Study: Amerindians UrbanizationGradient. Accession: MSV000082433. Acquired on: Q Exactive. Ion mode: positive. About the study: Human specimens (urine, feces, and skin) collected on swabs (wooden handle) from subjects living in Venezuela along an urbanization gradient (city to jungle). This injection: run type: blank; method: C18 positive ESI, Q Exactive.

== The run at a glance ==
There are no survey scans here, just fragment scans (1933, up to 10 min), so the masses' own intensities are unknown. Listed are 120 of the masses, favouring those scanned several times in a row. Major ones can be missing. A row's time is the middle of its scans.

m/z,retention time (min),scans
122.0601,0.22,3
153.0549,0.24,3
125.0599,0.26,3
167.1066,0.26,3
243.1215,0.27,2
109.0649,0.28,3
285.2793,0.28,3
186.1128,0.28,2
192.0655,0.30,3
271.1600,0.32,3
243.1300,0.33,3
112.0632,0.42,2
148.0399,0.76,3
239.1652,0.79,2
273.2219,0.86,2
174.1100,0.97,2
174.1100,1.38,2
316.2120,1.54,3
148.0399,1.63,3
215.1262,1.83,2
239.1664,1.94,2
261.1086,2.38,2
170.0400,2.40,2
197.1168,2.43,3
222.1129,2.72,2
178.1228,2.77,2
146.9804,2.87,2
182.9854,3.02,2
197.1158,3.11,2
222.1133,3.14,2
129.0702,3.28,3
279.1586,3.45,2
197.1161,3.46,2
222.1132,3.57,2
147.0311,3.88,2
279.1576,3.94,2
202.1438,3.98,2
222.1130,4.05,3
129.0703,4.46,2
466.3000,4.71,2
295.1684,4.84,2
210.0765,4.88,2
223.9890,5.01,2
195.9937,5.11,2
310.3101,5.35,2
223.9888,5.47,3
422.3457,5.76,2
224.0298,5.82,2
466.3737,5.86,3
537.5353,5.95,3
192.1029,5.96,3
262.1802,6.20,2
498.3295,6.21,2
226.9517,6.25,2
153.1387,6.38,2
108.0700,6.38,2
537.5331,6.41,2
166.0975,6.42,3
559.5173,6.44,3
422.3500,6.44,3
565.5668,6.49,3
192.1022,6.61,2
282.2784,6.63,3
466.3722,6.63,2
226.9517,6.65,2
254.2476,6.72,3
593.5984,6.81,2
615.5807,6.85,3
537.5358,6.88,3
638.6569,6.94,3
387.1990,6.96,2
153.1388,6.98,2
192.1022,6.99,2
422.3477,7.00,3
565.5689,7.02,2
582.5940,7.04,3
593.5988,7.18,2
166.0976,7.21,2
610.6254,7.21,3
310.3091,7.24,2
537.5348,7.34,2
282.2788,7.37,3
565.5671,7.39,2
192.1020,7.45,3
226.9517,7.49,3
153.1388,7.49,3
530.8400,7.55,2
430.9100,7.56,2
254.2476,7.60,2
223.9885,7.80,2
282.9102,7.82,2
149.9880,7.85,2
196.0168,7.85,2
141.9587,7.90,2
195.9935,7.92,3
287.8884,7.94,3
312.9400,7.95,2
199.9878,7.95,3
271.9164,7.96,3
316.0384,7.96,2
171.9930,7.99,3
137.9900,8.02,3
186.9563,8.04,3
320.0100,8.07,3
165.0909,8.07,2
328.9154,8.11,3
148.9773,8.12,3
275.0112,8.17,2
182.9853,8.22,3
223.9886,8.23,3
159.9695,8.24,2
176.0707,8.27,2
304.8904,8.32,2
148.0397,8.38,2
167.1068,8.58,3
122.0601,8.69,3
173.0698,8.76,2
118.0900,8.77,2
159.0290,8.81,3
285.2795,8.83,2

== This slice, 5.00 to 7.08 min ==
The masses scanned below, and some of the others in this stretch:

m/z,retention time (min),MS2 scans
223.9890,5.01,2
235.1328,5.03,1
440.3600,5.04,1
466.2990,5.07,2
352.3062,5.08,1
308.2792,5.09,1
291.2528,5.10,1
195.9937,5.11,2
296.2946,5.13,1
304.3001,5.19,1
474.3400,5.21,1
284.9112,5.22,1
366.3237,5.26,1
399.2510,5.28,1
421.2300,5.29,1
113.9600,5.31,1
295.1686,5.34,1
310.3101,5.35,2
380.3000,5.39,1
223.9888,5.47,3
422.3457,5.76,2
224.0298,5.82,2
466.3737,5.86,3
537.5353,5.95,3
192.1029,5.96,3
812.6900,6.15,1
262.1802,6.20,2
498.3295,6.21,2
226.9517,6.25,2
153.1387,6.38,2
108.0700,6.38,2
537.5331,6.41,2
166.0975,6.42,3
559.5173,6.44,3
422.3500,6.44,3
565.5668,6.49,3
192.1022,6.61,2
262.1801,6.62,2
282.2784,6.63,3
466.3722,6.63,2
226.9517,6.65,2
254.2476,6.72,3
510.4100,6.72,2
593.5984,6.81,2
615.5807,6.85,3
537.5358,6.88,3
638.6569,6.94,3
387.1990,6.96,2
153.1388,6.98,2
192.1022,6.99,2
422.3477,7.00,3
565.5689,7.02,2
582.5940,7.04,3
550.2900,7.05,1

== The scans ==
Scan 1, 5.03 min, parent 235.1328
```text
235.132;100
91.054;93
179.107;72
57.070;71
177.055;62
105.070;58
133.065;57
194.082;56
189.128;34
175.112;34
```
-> The ion is C14H19O3+. Estimated probability 1.00.
Peaks:
  m/z 57.070 C4H9+
  m/z 91.054 C7H7+
  m/z 105.070 C8H9+
  m/z 133.065 C9H9O+
  m/z 175.112 C12H15O+
  m/z 177.055 C10H9O3+
  m/z 179.107 C11H15O2+
  m/z 189.128 C13H17O+
  m/z 235.132 C14H19O3+ precursor

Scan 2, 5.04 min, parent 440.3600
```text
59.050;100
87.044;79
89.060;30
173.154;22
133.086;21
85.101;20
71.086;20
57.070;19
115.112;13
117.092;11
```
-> Ion C22H50NO7+, likely [M+NH4]+ of C22H46O7; structure open. Estimated probability 0.98. Likely class: Organooxygen compounds.
Peaks:
  m/z 57.070 C4H9+
  m/z 59.050 C3H7O+
  m/z 71.086 C5H11+
  m/z 85.101 C6H13+
  m/z 87.044 C4H7O2+
  m/z 89.060 C4H9O2+
  m/z 115.112 C7H15O+
  m/z 117.092 C6H13O2+
  m/z 133.086 C6H13O3+
  m/z 173.154 C10H21O2+
Candidates for C22H46O7 [M+NH4]+, with the chance of each:
  CCCCCCCCCCOCCOCCOCCOCCOCCOCCO: 0.44
  CC(C)CCCCCCCOCCOCCOCCOCCOCCOCCO: 0.07
  none of these: 0.49

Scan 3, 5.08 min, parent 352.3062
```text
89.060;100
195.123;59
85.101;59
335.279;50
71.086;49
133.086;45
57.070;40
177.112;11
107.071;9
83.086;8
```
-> Ion C18H42NO5+, likely [M+NH4]+ of C18H38O5; structure open. Estimated probability 0.96. Likely class: Organooxygen compounds.
Peaks:
  m/z 57.070 C4H9+
  m/z 71.086 C5H11+
  m/z 83.086 C6H11+
  m/z 85.101 C6H13+
  m/z 107.071 C4H11O3+
  m/z 195.123 C8H19O5+
  m/z 335.279 C18H39O5+
Candidates for C18H38O5 [M+NH4]+, with the chance of each:
  2-[2-[2-(2-decoxyethoxy)ethoxy]ethoxy]ethanol, CCCCCCCCCCOCCOCCOCCOCCO: 0.37
  2-[2-[2-[2-(8-methylnonoxy)ethoxy]ethoxy]ethoxy]ethanol, CC(C)CCCCCCCOCCOCCOCCOCCO: 0.05
  none of these: 0.58

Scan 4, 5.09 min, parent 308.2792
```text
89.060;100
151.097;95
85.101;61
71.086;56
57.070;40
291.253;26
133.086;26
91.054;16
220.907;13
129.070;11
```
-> Ion C16H38NO4+, likely [M+NH4]+ of C16H34O4; structure open. Estimated probability 0.95. Likely class: Organooxygen compounds.
Peaks:
  m/z 57.070 C4H9+
  m/z 71.086 C5H11+
  m/z 85.101 C6H13+
  m/z 91.054 C7H7+
  m/z 151.097 C6H15O4+
  m/z 291.253 C16H35O4+
Candidates for C16H34O4 [M+NH4]+, with the chance of each:
  2-[2-(2-decoxyethoxy)ethoxy]ethanol, CCCCCCCCCCOCCOCCOCCO: 0.49
  2-[2-[2-(8-methylnonoxy)ethoxy]ethoxy]ethanol, CC(C)CCCCCCCOCCOCCOCCO: 0.14
  2-[2-[2-(3-methylnonoxy)ethoxy]ethoxy]ethanol, CCCCCCC(C)CCOCCOCCOCCO: 0.06
  2-[2-[2-(7-methylnonoxy)ethoxy]ethoxy]ethanol, CCC(C)CCCCCCOCCOCCOCCO: 0.04
  none of these: 0.27

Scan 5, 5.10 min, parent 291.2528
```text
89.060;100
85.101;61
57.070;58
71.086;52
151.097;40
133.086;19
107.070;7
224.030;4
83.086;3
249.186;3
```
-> Comes out with scan 4, and together they fit one molecule, C16H34O4, as [M+NH4]+ there and [M+H]+ here. [M+H]+ of C16H34O4; a weak lead is 2-[2-(2-decoxyethoxy)ethoxy]ethanol, CCCCCCCCCCOCCOCCOCCO or something close to it. Estimated probability 0.54. Likely class: Organooxygen compounds.
Peaks:
  m/z 57.070 C4H9+
  m/z 71.086 C5H11+
  m/z 85.101 C6H13+
  m/z 107.070 C4H11O3+
  m/z 151.097 C6H15O4+

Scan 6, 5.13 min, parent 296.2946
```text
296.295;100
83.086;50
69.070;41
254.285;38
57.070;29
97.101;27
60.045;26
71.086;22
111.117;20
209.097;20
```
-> The ion is C19H38NO+. Estimated probability 0.98.
Peaks:
  m/z 57.070 C4H9+
  m/z 60.045 C2H6NO+
  m/z 69.070 C5H9+
  m/z 71.086 C5H11+
  m/z 83.086 C6H11+
  m/z 97.101 C7H13+
  m/z 111.117 C8H15+
  m/z 254.285 C17H36N+
  m/z 296.295 C19H38NO+ precursor

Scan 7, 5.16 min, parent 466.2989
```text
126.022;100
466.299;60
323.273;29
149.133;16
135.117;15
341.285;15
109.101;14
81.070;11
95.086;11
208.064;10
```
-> Taurolithocholic acid, C26H45NO5S, [M+H-H2O]+, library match (level 2). SMILES CC(CCC(=O)NCCS(=O)(=O)O)C1CCC2C3CCC4CC(O)CCC4(C)C3CCC12C The spectrum does not separate it from (((7b)-7-hydroxy-24-oxocholan-24-yl)amino)ethanesulfonic acid (CC(CCC(=O)NCCS(=O)(=O)O)C1CCC2C3C(O)CC4CCCCC4(C)C3CCC12C). Belongs to Steroids and steroid derivatives.
Peaks:
  m/z 81.070 C6H9+
  m/z 95.086 C7H11+
  m/z 109.101 C8H13+
  m/z 126.022 C2H8NO3S+
  m/z 135.117 C10H15+
  m/z 149.133 C11H17+
  m/z 208.064 C7H14NO4S+
  m/z 323.273 C24H35+
  m/z 341.285 C24H37O+
  m/z 466.299 C26H44NO4S+ precursor

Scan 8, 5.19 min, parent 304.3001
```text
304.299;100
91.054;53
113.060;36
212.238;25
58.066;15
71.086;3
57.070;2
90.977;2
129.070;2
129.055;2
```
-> [M]+ of C21H38N: Benzododecinium, CCCCCCCCCCCC[N+](C)(C)Cc1ccccc1, or an isomer much like it. Estimated probability 0.96. Likely class: Benzene and substituted derivatives.
Peaks:
  m/z 57.070 C4H9+
  m/z 58.066 C3H8N+
  m/z 71.086 C5H11+
  m/z 91.054 C7H7+
  m/z 212.238 C14H30N+
  m/z 304.299 C21H38N+ precursor

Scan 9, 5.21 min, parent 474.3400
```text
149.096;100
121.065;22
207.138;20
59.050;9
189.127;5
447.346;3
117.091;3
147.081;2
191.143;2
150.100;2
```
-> Small ions: 149.096 C10H13O+, 121.065 C8H9O+, 59.050 C3H7O+. Tentative formulas, best first: C23H49NNaO7+ 0.29; C29H48NO2S+ 0.15.

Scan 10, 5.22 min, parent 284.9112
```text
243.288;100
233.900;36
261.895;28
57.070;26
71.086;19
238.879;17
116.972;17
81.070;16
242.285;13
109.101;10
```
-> Small ions: 81.070 C6H9+, 71.086 C5H11+, 57.070 C4H9+.

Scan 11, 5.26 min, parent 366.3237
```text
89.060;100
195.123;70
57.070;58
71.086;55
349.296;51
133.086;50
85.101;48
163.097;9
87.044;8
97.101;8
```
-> Ion C19H44NO5+, likely [M+NH4]+ of C19H40O5; structure open. Estimated probability 0.97. Likely class: Organooxygen compounds.
Peaks:
  m/z 57.070 C4H9+
  m/z 71.086 C5H11+
  m/z 85.101 C6H13+
  m/z 87.044 C4H7O2+
  m/z 97.101 C7H13+
  m/z 163.097 C7H15O4+
  m/z 195.123 C8H19O5+
  m/z 349.296 C19H41O5+
Candidates for C19H40O5 [M+NH4]+, with the chance of each:
  2-[2-[2-(2-undecoxyethoxy)ethoxy]ethoxy]ethanol, CCCCCCCCCCCOCCOCCOCCOCCO: 0.50
  2-[2-[2-[2-(9-methyldecoxy)ethoxy]ethoxy]ethoxy]ethanol, CC(C)CCCCCCCCOCCOCCOCCOCCO: 0.04
  none of these: 0.46

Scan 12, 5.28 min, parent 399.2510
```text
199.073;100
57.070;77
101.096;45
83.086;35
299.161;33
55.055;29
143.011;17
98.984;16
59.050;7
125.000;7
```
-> [M+H]+ of C18H39O7P: Tri(butoxyethyl)phosphate, CCCCOCCOP(=O)(OCCOCCCC)OCCOCCCC. Estimated probability 0.97. Likely class: Organic phosphoric acids and derivatives.
Peaks:
  m/z 55.055 C4H7+
  m/z 57.070 C4H9+ (piece *CCCC)
  m/z 59.050 C3H7O+
  m/z 83.086 C6H11+
  m/z 98.984 H4O4P+
  m/z 101.096 C6H13O+ (piece *CCOCCCC)
  m/z 125.000 C2H6O4P+
  m/z 143.011 C2H8O5P+
  m/z 199.073 C6H16O5P+
  m/z 299.161 C12H28O6P+ (piece *OP(=O)(OCCOCCCC)OCCOCCCC)
Candidates for C18H39O7P [M+H]+, with the chance of each:
  Tri(butoxyethyl)phosphate, CCCCOCCOP(=O)(OCCOCCCC)OCCOCCCC: 0.97
  none of these: 0.03

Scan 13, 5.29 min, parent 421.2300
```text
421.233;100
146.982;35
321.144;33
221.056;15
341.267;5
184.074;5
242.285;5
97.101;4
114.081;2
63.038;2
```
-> Ion C18H39NaO7P+, likely [M+Na]+ of C18H39O7P; structure open. Estimated probability 0.97. Likely class: Organic phosphoric acids and derivatives.
Peaks:
  m/z 97.101 C7H13+
  m/z 146.982 C2H5NaO4P+
  m/z 221.056 C6H15NaO5P+
  m/z 321.144 C12H27NaO6P+
  m/z 341.267 C18H38NaO4+
  m/z 421.233 C18H39NaO7P+ precursor
Candidates for C18H39O7P [M+Na]+, with the chance of each:
  Tri(butoxyethyl)phosphate, CCCCOCCOP(=O)(OCCOCCCC)OCCOCCCC: 0.17
  none of these: 0.83

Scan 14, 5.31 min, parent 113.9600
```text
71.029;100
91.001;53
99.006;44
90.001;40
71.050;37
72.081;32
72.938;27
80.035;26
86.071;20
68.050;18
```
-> No confident match or formula.

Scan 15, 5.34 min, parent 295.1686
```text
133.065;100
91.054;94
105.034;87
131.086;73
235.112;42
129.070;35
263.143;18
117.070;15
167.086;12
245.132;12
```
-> Ion C20H23O2+, likely [M+H]+ of C20H22O2; structure open. Estimated probability 0.92.
Peaks:
  m/z 91.054 C7H7+
  m/z 105.034 C7H5O+
  m/z 117.070 C9H9+
  m/z 129.070 C10H9+
  m/z 131.086 C10H11+
  m/z 133.065 C9H9O+
  m/z 167.086 C13H11+
  m/z 235.112 C17H15O+
  m/z 245.132 C19H17+
  m/z 263.143 C19H19O+

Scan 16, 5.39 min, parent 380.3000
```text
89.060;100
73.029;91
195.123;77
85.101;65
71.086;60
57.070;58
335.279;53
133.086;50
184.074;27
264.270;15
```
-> Ion C19H42NO6+, likely [M+NH4]+ of C19H38O6; structure open. Estimated probability 0.98. Likely class: Carboxylic acids and derivatives.
Peaks:
  m/z 57.070 C4H9+
  m/z 71.086 C5H11+
  m/z 73.029 C3H5O2+
  m/z 85.101 C6H13+
  m/z 89.060 C4H9O2+
  m/z 133.086 C6H13O3+
  m/z 195.123 C8H19O5+
  m/z 264.270 C18H34N+
  m/z 335.279 C18H39O5+
Candidates for C19H38O6 [M+NH4]+, with the chance of each:
  CCCCCCCCCCOCCOCCOCCOCCOC=O (in silico): 0.18
  none of these: 0.82

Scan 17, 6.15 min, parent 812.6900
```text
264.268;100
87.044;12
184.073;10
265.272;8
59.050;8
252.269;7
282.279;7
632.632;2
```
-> Small ions: 87.044 C4H7O2+, 59.050 C3H7O+.

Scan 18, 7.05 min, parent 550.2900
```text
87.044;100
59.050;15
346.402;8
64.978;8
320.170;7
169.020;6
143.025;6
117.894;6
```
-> Tentative formulas, best first: C27H46NNaO7P+ 0.68. Top candidate: [M+Na]+ of C27H46NO7P. Under C27H46NNaO7P+: assigned product ions: 87.044 C4H7O2+, 59.050 C3H7O+.

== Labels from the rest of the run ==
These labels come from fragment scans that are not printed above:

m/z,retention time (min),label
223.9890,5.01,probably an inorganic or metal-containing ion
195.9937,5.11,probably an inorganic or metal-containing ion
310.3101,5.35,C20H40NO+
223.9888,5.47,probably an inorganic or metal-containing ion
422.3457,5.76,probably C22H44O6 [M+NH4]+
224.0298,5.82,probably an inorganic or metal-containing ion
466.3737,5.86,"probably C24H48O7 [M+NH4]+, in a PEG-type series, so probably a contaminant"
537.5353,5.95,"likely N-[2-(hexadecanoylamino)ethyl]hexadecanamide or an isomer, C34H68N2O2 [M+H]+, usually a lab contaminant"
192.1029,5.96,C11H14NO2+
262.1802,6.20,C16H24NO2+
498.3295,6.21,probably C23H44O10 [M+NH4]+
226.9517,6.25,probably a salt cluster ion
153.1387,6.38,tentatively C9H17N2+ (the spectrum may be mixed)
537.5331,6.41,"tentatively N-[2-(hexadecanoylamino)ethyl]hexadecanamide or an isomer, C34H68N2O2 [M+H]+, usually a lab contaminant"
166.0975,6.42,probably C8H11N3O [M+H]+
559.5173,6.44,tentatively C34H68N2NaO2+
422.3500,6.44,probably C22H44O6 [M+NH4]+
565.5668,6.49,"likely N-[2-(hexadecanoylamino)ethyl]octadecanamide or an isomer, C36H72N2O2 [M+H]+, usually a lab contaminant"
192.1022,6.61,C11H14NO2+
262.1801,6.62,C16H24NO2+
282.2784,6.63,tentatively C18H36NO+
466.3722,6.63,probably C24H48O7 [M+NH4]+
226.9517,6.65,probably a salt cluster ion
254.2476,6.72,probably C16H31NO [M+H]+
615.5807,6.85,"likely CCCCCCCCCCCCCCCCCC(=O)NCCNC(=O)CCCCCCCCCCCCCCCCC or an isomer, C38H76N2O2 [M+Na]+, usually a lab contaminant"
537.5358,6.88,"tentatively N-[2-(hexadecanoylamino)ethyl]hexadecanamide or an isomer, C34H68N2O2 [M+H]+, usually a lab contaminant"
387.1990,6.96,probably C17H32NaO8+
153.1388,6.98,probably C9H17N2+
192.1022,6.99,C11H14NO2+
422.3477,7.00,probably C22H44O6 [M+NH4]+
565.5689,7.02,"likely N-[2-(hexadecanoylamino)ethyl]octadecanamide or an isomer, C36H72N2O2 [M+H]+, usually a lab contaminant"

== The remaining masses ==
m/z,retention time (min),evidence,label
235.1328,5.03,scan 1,C14H19O3+
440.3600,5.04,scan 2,probably C22H46O7 [M+NH4]+
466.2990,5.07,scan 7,"putatively Taurolithocholic acid or an isomer, C26H45NO5S [M+H-H2O]+"
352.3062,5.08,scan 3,probably C18H38O5 [M+NH4]+
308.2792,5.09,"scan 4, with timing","probably [M+NH4]+ of the molecule that gives 291.2528 (tentatively 2-[2-(2-decoxyethoxy)ethoxy]ethanol or an isomer), usually a lab contaminant"
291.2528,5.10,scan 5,"tentatively 2-[2-(2-decoxyethoxy)ethoxy]ethanol or an isomer, C16H34O4 [M+H]+, usually a lab contaminant"
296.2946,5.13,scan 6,C19H38NO+
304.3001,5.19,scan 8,"Benzododecinium or an isomer, C21H38N [M]+, usually a lab contaminant"
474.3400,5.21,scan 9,no label
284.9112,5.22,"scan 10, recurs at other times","no label (perhaps background, or a peak's tail)"
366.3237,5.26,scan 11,probably C19H40O5 [M+NH4]+
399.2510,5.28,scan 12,"Tri(butoxyethyl)phosphate, C18H39O7P [M+H]+, usually a lab contaminant"
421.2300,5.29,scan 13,probably C18H39O7P [M+Na]+
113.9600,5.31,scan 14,no label
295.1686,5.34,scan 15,probably C20H22O2 [M+H]+
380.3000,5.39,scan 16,probably C19H38O6 [M+NH4]+
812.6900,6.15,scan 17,no label
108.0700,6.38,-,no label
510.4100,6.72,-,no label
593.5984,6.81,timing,"probably [M+H]+ of the molecule that gives 615.5807 (C38H76N2O2), usually a lab contaminant"
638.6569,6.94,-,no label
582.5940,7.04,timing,"probably [M+NH4]+ of the molecule that gives 565.5689 (likely N-[2-(hexadecanoylamino)ethyl]octadecanamide or an isomer), usually a lab contaminant"
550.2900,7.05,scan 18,no label

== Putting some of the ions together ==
- At 5.10 min, 2 masses probably come from one molecule, tentatively 2-[2-(2-decoxyethoxy)ethoxy]ethanol or an isomer (C16H34O4), usually a lab contaminant: 291.2528 [M+H]+ and 308.2792 [M+NH4]+.
- At 6.85 min, 2 masses probably come from one molecule, likely CCCCCCCCCCCCCCCCCC(=O)NCCNC(=O)CCCCCCCCCCCCCCCCC or an isomer (C38H76N2O2), usually a lab contaminant: 615.5807 [M+Na]+ and 593.5984 [M+H]+.
- At 7.02 min, 2 masses probably come from one molecule, likely N-[2-(hexadecanoylamino)ethyl]octadecanamide or an isomer (C36H72N2O2), usually a lab contaminant: 565.5689 [M+H]+ and 582.5940 [M+NH4]+.